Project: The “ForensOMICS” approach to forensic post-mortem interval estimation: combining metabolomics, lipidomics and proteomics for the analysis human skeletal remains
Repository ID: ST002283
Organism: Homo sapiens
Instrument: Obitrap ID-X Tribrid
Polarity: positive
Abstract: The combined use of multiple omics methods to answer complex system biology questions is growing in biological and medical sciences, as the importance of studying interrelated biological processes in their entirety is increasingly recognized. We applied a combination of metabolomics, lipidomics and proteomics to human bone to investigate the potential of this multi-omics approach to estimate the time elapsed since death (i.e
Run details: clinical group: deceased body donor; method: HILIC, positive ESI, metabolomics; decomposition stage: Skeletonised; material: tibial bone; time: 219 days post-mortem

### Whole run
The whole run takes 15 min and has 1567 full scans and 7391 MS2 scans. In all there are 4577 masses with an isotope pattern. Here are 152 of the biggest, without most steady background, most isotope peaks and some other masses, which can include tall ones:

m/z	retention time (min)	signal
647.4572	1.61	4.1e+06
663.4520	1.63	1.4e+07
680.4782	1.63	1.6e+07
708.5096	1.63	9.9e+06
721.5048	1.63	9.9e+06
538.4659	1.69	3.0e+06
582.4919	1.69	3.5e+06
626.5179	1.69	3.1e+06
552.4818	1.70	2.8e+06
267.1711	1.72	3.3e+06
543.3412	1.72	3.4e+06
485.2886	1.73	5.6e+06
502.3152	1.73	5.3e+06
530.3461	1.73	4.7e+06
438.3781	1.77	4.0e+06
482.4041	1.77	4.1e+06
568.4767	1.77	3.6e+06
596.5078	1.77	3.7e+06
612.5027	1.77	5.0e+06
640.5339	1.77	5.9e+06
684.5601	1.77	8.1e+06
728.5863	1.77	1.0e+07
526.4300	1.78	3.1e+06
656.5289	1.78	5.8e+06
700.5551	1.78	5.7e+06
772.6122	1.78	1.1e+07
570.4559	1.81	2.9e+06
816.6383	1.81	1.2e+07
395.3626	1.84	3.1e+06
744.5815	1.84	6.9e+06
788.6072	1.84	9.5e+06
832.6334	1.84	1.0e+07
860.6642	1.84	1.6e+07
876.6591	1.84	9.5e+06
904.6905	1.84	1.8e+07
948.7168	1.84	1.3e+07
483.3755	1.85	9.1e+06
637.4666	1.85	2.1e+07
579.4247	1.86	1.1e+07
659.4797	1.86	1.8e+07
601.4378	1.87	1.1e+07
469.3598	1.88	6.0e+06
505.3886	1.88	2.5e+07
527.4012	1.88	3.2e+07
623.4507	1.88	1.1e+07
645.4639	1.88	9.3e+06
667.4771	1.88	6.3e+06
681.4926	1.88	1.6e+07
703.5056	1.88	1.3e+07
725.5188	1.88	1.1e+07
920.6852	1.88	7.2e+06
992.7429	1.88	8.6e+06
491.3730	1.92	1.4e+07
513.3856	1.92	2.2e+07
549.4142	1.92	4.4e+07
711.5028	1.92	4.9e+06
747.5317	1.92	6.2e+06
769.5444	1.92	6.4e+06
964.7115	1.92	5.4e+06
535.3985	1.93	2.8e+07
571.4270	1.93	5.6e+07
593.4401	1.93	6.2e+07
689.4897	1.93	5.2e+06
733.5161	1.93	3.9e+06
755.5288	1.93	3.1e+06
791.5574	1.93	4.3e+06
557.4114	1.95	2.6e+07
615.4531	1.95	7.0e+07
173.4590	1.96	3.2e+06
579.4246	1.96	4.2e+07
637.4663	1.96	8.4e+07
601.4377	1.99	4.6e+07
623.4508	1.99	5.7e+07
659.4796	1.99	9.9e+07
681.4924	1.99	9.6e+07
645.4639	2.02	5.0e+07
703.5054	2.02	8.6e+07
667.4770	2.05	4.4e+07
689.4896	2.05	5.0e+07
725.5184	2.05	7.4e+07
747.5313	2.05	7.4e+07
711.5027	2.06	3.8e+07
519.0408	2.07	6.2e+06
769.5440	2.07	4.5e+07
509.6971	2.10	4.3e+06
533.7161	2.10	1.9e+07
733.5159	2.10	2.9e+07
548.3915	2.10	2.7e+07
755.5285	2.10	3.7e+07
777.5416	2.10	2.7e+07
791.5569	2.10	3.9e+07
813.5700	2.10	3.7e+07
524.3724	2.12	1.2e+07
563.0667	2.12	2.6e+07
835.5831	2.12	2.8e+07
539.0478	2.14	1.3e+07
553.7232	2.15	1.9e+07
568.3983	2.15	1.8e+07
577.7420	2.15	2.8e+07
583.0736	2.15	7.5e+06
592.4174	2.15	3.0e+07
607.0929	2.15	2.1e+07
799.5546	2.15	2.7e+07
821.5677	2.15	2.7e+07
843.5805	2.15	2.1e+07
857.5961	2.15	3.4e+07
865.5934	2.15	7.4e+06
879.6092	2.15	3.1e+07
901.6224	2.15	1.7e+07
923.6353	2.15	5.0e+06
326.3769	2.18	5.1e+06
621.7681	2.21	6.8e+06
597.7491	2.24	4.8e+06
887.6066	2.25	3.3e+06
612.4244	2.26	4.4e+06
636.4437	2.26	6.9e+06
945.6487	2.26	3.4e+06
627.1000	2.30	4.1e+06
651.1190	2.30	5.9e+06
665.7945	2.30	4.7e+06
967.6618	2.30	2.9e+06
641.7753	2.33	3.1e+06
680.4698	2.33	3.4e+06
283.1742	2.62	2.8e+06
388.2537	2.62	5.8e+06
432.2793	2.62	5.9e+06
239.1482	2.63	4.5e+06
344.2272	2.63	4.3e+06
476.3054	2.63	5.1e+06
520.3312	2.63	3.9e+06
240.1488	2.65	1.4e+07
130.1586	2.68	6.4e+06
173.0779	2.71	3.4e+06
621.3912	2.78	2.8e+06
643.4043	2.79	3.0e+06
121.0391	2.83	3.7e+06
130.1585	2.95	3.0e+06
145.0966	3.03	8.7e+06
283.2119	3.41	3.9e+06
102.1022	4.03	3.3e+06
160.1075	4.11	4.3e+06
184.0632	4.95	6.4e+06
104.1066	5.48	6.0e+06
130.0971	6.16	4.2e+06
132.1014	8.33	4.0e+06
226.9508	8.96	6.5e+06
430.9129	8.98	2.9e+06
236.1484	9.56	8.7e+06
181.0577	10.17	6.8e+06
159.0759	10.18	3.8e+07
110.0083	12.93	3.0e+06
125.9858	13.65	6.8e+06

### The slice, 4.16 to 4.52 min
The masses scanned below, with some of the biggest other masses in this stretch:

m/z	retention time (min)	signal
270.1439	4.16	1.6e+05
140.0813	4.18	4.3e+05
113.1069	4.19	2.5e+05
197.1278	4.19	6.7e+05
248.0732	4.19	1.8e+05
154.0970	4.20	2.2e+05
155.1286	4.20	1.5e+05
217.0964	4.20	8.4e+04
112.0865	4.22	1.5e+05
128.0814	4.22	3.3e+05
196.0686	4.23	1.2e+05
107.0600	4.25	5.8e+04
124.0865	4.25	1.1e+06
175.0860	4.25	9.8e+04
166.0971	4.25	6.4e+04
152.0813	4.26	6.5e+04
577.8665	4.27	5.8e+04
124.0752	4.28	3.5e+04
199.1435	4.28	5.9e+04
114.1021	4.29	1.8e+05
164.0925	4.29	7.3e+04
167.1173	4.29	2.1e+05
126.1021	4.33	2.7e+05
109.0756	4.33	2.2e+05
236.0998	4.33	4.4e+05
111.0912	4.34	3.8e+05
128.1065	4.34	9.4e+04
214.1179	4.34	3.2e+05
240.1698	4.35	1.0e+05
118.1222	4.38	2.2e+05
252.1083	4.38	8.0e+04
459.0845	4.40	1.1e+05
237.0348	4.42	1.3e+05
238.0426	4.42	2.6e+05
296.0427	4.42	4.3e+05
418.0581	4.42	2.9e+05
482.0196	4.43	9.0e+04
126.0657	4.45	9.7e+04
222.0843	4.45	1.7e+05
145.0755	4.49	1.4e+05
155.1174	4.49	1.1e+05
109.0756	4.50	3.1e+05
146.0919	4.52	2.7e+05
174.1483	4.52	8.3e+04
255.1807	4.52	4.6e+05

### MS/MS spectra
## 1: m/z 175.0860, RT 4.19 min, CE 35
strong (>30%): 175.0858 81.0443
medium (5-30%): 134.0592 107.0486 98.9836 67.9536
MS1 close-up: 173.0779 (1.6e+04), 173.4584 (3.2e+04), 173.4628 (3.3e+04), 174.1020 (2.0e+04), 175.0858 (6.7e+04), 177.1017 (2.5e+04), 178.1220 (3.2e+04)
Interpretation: C10H11N2O+; most likely C10H10N2O as [M+H]+. No structure assigned. Confidence 0.97.
Annotated peaks: m/z 81.0443 C4H5N2+; m/z 107.0486 C7H7O+; m/z 134.0592 C8H8NO+; m/z 175.0858 C10H11N2O+ (precursor)

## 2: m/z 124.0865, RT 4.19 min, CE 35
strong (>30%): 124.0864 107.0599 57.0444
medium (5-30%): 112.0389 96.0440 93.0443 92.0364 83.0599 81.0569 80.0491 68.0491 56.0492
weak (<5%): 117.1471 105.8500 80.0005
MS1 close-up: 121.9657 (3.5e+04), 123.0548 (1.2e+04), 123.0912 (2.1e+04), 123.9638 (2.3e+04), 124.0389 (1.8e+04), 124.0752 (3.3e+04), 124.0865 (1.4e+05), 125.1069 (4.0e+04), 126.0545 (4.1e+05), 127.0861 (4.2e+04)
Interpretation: Composition C6H10N3+; not identified further. Confidence 1.00.
Annotated peaks: m/z 56.0492 C3H6N+; m/z 57.0444 C2H5N2+; m/z 68.0491 C4H6N+; m/z 80.0491 C5H6N+; m/z 83.0599 C4H7N2+; m/z 92.0364 C5H4N2+•; m/z 93.0443 C5H5N2+; m/z 107.0599 C6H7N2+; m/z 124.0864 C6H10N3+ (precursor)

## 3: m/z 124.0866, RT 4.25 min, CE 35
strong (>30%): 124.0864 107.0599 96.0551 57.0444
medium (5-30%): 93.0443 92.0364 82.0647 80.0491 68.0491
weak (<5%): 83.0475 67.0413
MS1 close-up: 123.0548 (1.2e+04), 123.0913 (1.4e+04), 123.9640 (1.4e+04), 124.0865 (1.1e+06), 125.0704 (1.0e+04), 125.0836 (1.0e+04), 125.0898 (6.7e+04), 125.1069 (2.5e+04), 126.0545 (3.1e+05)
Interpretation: Composition C6H10N3+; not identified further. Confidence 1.00.
Annotated peaks: m/z 57.0444 C2H5N2+; m/z 68.0491 C4H6N+; m/z 80.0491 C5H6N+; m/z 82.0647 C5H8N+; m/z 92.0364 C5H4N2+•; m/z 93.0443 C5H5N2+; m/z 96.0551 C4H6N3+; m/z 107.0599 C6H7N2+; m/z 124.0864 C6H10N3+ (precursor)

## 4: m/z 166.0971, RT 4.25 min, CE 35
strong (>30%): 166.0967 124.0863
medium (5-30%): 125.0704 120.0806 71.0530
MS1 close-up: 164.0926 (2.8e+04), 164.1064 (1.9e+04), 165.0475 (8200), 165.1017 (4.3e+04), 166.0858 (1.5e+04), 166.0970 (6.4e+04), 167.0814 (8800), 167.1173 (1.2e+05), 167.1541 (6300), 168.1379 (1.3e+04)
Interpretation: C8H12N3O+; most likely C8H11N3O as [M+H]+. No structure assigned. Confidence 0.85.
Annotated peaks: m/z 124.0863 C6H10N3+; m/z 125.0704 C6H9N2O+; m/z 166.0967 C8H12N3O+ (precursor)

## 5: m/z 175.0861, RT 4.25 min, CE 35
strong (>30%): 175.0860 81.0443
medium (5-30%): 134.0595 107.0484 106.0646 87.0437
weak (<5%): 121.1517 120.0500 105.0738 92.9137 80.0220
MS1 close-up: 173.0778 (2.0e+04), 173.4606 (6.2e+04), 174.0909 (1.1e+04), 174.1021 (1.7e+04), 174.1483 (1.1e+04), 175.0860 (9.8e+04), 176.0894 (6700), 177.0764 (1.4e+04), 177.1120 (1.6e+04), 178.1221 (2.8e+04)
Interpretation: C10H11N2O+; most likely C10H10N2O as [M+H]+. No structure assigned. Confidence 0.96.
Annotated peaks: m/z 81.0443 C4H5N2+; m/z 106.0646 C7H8N+; m/z 107.0484 C7H7O+; m/z 134.0595 C8H8NO+; m/z 175.0860 C10H11N2O+ (precursor)

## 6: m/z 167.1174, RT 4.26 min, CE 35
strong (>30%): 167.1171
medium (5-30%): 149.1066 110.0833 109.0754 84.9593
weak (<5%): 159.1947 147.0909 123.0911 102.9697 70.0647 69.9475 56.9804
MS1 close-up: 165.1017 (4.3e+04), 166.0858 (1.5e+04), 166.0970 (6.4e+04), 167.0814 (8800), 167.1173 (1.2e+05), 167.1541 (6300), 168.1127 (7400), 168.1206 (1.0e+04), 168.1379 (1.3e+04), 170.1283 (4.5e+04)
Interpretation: C9H15N2O+; most likely C9H14N2O as [M+H]+. No structure assigned. Confidence 0.97.
Annotated peaks: m/z 70.0647 C4H8N+; m/z 109.0754 C6H9N2+; m/z 123.0911 C7H11N2+; m/z 149.1066 C9H13N2+; m/z 167.1171 C9H15N2O+ (precursor)

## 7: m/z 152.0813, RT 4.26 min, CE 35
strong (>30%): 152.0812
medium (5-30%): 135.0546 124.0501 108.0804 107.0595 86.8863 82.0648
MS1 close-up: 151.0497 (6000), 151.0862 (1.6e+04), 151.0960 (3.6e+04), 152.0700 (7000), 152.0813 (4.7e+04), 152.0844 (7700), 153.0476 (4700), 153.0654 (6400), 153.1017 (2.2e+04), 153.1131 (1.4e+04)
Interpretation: Composition C7H10N3O+; not identified further. Confidence 1.00. Class: Diazines.
Annotated peaks: m/z 82.0648 C5H8N+; m/z 107.0595 C6H7N2+; m/z 124.0501 C5H6N3O+; m/z 135.0546 C7H7N2O+; m/z 152.0812 C7H10N3O+ (precursor)

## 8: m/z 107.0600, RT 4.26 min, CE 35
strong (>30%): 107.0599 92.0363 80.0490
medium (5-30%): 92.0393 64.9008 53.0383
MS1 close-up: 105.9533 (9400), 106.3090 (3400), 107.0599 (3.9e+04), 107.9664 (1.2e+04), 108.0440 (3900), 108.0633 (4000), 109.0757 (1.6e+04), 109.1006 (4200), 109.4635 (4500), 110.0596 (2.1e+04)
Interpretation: Comes out with scan 3, whose fragments include this mass, so it may be a piece broken off in the ion source. Without that clue: Composition C6H7N2+; not identified further. Confidence 0.99.
Annotated peaks: m/z 53.0383 C4H5+; m/z 80.0490 C5H6N+; m/z 92.0363 C5H4N2+•; m/z 107.0599 C6H7N2+ (precursor)

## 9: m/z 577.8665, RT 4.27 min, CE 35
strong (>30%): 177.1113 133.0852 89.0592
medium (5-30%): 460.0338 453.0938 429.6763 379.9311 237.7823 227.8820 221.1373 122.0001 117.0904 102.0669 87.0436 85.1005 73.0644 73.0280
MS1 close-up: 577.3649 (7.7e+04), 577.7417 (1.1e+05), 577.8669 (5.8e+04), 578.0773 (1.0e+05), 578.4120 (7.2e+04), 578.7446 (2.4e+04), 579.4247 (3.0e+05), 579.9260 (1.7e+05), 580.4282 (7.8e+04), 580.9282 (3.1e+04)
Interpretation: No annotation. The spectrum may be mixed.

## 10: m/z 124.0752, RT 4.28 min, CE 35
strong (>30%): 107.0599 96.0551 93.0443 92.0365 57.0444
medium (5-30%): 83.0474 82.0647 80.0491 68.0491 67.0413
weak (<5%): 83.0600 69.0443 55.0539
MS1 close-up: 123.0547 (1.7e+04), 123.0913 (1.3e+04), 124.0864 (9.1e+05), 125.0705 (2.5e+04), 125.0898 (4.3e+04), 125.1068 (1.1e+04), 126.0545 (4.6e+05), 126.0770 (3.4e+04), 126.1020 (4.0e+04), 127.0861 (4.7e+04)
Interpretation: C7H10NO+; most likely C7H9NO as [M+H]+. No structure assigned. Some main peaks are unassigned, so the spectrum may be mixed. The spectrum may be mixed.

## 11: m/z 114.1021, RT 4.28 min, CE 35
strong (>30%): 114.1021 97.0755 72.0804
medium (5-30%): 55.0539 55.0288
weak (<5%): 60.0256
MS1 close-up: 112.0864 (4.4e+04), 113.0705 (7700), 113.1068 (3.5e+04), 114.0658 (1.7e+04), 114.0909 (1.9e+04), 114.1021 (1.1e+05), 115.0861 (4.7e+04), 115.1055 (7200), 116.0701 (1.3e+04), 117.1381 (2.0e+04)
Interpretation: C5H12N3+; most likely C5H11N3 as [M+H]+. No structure assigned. Confidence 0.96.
Ranked candidates for C5H11N3 [M+H]+: 5% 2-but-3-enylguanidine, C=CCCN=C(N)N; 5% pyrrolidine-1-carboximidamide, N=C(N)N1CCCC1; 3% 4,5,6,7-tetrahydro-1H-1,3-diazepin-2-amine, NC1=NCCCCN1; 87% something else
Annotated peaks: m/z 55.0288 C2H3N2+; m/z 55.0539 C4H7+; m/z 72.0804 C4H10N+; m/z 97.0755 C5H9N2+; m/z 114.1021 C5H12N3+ (precursor)

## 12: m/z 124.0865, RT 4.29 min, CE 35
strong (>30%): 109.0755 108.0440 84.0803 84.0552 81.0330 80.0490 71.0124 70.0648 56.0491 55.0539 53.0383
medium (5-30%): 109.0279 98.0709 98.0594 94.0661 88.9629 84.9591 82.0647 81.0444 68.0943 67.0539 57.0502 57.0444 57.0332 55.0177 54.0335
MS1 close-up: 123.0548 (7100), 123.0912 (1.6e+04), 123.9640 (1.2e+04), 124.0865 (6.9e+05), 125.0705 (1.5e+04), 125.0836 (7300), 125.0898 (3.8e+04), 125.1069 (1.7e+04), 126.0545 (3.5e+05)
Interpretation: C6H10N3+; most likely C6H9N3 as [M+H]+. No structure assigned. Confidence 0.72.
Annotated peaks: m/z 53.0383 C4H5+; m/z 54.0335 C3H4N+; m/z 55.0539 C4H7+; m/z 56.0491 C3H6N+; m/z 57.0444 C2H5N2+; m/z 67.0539 C5H7+; m/z 70.0648 C4H8N+; m/z 80.0490 C5H6N+; m/z 81.0444 C4H5N2+; m/z 82.0647 C5H8N+; m/z 84.0552 C3H6N3+; m/z 84.0803 C5H10N+; m/z 98.0709 C4H8N3+

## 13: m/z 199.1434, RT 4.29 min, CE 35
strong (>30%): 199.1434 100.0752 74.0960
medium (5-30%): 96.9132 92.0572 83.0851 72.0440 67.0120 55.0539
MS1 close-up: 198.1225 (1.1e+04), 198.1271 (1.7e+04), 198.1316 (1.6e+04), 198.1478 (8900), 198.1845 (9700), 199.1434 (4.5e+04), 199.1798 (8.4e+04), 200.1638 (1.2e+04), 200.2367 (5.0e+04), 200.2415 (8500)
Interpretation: Composition C10H19N2O2+; not identified further. Confidence 0.98.
Annotated peaks: m/z 55.0539 C4H7+; m/z 72.0440 C3H6NO+; m/z 74.0960 C4H12N+; m/z 83.0851 C6H11+; m/z 100.0752 C5H10NO+; m/z 199.1434 C10H19N2O2+ (precursor)

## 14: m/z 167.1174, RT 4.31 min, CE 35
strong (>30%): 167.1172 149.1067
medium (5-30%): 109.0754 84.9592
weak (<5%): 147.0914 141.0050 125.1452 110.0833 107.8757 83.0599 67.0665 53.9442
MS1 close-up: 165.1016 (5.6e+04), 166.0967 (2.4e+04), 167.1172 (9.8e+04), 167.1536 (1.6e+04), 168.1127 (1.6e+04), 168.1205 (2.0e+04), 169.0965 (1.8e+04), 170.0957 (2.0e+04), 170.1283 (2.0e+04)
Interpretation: C9H15N2O+; most likely C9H14N2O as [M+H]+. No structure assigned. Confidence 0.95.
Annotated peaks: m/z 83.0599 C4H7N2+; m/z 109.0754 C6H9N2+; m/z 149.1067 C9H13N2+; m/z 167.1172 C9H15N2O+ (precursor)

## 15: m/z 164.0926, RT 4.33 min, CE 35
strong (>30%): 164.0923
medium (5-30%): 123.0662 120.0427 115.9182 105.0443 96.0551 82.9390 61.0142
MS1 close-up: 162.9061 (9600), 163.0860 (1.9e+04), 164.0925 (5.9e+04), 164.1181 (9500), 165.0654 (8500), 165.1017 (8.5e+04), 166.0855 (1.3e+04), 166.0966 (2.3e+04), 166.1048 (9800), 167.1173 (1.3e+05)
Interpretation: Composition C7H10N5+; not identified further. Confidence 1.00.
Annotated peaks: m/z 96.0551 C4H6N3+; m/z 105.0443 C6H5N2+; m/z 120.0427 C5H4N4+•; m/z 123.0662 C5H7N4+; m/z 164.0923 C7H10N5+ (precursor)

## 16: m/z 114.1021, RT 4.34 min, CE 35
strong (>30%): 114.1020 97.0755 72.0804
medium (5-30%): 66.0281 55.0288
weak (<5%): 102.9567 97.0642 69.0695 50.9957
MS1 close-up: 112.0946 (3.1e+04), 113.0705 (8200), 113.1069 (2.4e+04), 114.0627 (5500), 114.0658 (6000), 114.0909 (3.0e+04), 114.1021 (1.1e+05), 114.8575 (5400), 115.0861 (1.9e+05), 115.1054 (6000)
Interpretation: C5H12N3+; most likely C5H11N3 as [M+H]+. No structure assigned. Confidence 0.92.
Ranked candidates for C5H11N3 [M+H]+: 45% pyrrolidine-1-carboximidamide, N=C(N)N1CCCC1; 4% 4,5,6,7-tetrahydro-1H-1,3-diazepin-2-amine, NC1=NCCCCN1; 51% something else
Annotated peaks: m/z 55.0288 C2H3N2+; m/z 72.0804 C4H10N+; m/z 97.0755 C5H9N2+; m/z 114.1020 C5H12N3+ (precursor)

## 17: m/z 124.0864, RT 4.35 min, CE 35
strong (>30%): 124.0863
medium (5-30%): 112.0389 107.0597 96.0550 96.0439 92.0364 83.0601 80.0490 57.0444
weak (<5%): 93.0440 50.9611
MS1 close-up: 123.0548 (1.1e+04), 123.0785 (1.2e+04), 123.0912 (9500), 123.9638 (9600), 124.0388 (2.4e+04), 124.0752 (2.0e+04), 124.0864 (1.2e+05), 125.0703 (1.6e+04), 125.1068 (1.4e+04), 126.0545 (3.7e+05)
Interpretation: Composition C6H10N3+; not identified further. Confidence 1.00.
Annotated peaks: m/z 57.0444 C2H5N2+; m/z 80.0490 C5H6N+; m/z 83.0601 C4H7N2+; m/z 92.0364 C5H4N2+•; m/z 93.0440 C5H5N2+; m/z 96.0550 C4H6N3+; m/z 107.0597 C6H7N2+; m/z 124.0863 C6H10N3+ (precursor)

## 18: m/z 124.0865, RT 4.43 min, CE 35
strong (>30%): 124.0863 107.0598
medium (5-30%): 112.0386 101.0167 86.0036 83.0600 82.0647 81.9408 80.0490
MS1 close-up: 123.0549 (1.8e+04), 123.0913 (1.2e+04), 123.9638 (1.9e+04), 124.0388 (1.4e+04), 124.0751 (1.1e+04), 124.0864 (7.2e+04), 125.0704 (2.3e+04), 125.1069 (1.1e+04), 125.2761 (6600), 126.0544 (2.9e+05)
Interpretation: Composition C6H10N3+; not identified further. Confidence 1.00.
Annotated peaks: m/z 80.0490 C5H6N+; m/z 82.0647 C5H8N+; m/z 83.0600 C4H7N2+; m/z 107.0598 C6H7N2+; m/z 124.0863 C6H10N3+ (precursor)

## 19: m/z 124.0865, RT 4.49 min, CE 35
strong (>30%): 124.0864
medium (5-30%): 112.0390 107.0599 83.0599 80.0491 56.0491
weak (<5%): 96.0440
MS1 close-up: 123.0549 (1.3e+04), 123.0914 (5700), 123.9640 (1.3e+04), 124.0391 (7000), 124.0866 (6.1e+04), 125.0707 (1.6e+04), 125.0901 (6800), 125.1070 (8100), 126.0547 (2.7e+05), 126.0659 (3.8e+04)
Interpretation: Composition C6H10N3+; not identified further. Confidence 1.00.
Annotated peaks: m/z 56.0491 C3H6N+; m/z 80.0491 C5H6N+; m/z 83.0599 C4H7N2+; m/z 107.0599 C6H7N2+; m/z 124.0864 C6H10N3+ (precursor)

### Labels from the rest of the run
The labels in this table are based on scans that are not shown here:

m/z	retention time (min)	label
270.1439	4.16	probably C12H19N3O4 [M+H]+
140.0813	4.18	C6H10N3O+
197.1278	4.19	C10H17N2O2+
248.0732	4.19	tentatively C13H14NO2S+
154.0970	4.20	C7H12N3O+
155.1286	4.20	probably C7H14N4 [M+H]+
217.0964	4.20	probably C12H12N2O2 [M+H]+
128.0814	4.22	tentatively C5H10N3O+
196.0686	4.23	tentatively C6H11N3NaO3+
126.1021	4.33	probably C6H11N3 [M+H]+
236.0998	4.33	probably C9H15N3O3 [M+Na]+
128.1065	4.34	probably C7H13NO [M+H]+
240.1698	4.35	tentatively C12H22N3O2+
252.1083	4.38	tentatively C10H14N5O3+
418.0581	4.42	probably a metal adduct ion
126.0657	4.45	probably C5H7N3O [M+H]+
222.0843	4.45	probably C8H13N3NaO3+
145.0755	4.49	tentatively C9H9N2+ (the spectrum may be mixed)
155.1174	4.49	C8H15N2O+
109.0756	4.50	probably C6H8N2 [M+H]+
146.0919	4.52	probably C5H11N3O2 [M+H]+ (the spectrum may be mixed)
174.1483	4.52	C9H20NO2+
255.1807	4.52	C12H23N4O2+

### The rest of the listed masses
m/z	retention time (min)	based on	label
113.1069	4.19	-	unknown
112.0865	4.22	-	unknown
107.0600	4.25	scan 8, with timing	probably [M+H-NH3]+ of the molecule that gives 124.0865 (C6H9N3)
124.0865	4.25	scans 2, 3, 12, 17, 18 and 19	probably C6H9N3 [M+H]+
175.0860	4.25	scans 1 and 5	probably C10H10N2O [M+H]+
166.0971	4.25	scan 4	probably C8H11N3O [M+H]+
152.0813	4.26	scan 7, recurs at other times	C7H10N3O+ (perhaps background, or a peak's tail)
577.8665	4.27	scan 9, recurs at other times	unknown (perhaps background, or a peak's tail)
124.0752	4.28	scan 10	probably C7H9NO [M+H]+ (the spectrum may be mixed)
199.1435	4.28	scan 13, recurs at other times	C10H19N2O2+ (perhaps background, or a peak's tail)
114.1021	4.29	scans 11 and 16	probably C5H11N3 [M+H]+
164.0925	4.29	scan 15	C7H10N5+
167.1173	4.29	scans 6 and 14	probably C9H14N2O [M+H]+
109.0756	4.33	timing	probably [M+H-NH3]+ of the molecule that gives 126.1021 (C6H11N3)
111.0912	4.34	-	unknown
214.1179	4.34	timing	probably [M+H]+ of the molecule that gives 236.0998 (C9H15N3O3)
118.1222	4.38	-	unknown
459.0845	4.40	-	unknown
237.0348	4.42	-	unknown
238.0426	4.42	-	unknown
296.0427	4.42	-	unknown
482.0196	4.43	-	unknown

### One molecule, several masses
- At 4.25 min, 2 masses probably come from one molecule, C6H9N3: 124.0865 [M+H]+ and 107.0600 [M+H-NH3]+.
- At 4.33 min, 2 masses probably come from one molecule, C6H11N3: 126.1021 [M+H]+ and 109.0756 [M+H-NH3]+.
- At 4.33 min, 2 masses probably come from one molecule, C9H15N3O3: 236.0998 [M+Na]+ and 214.1179 [M+H]+.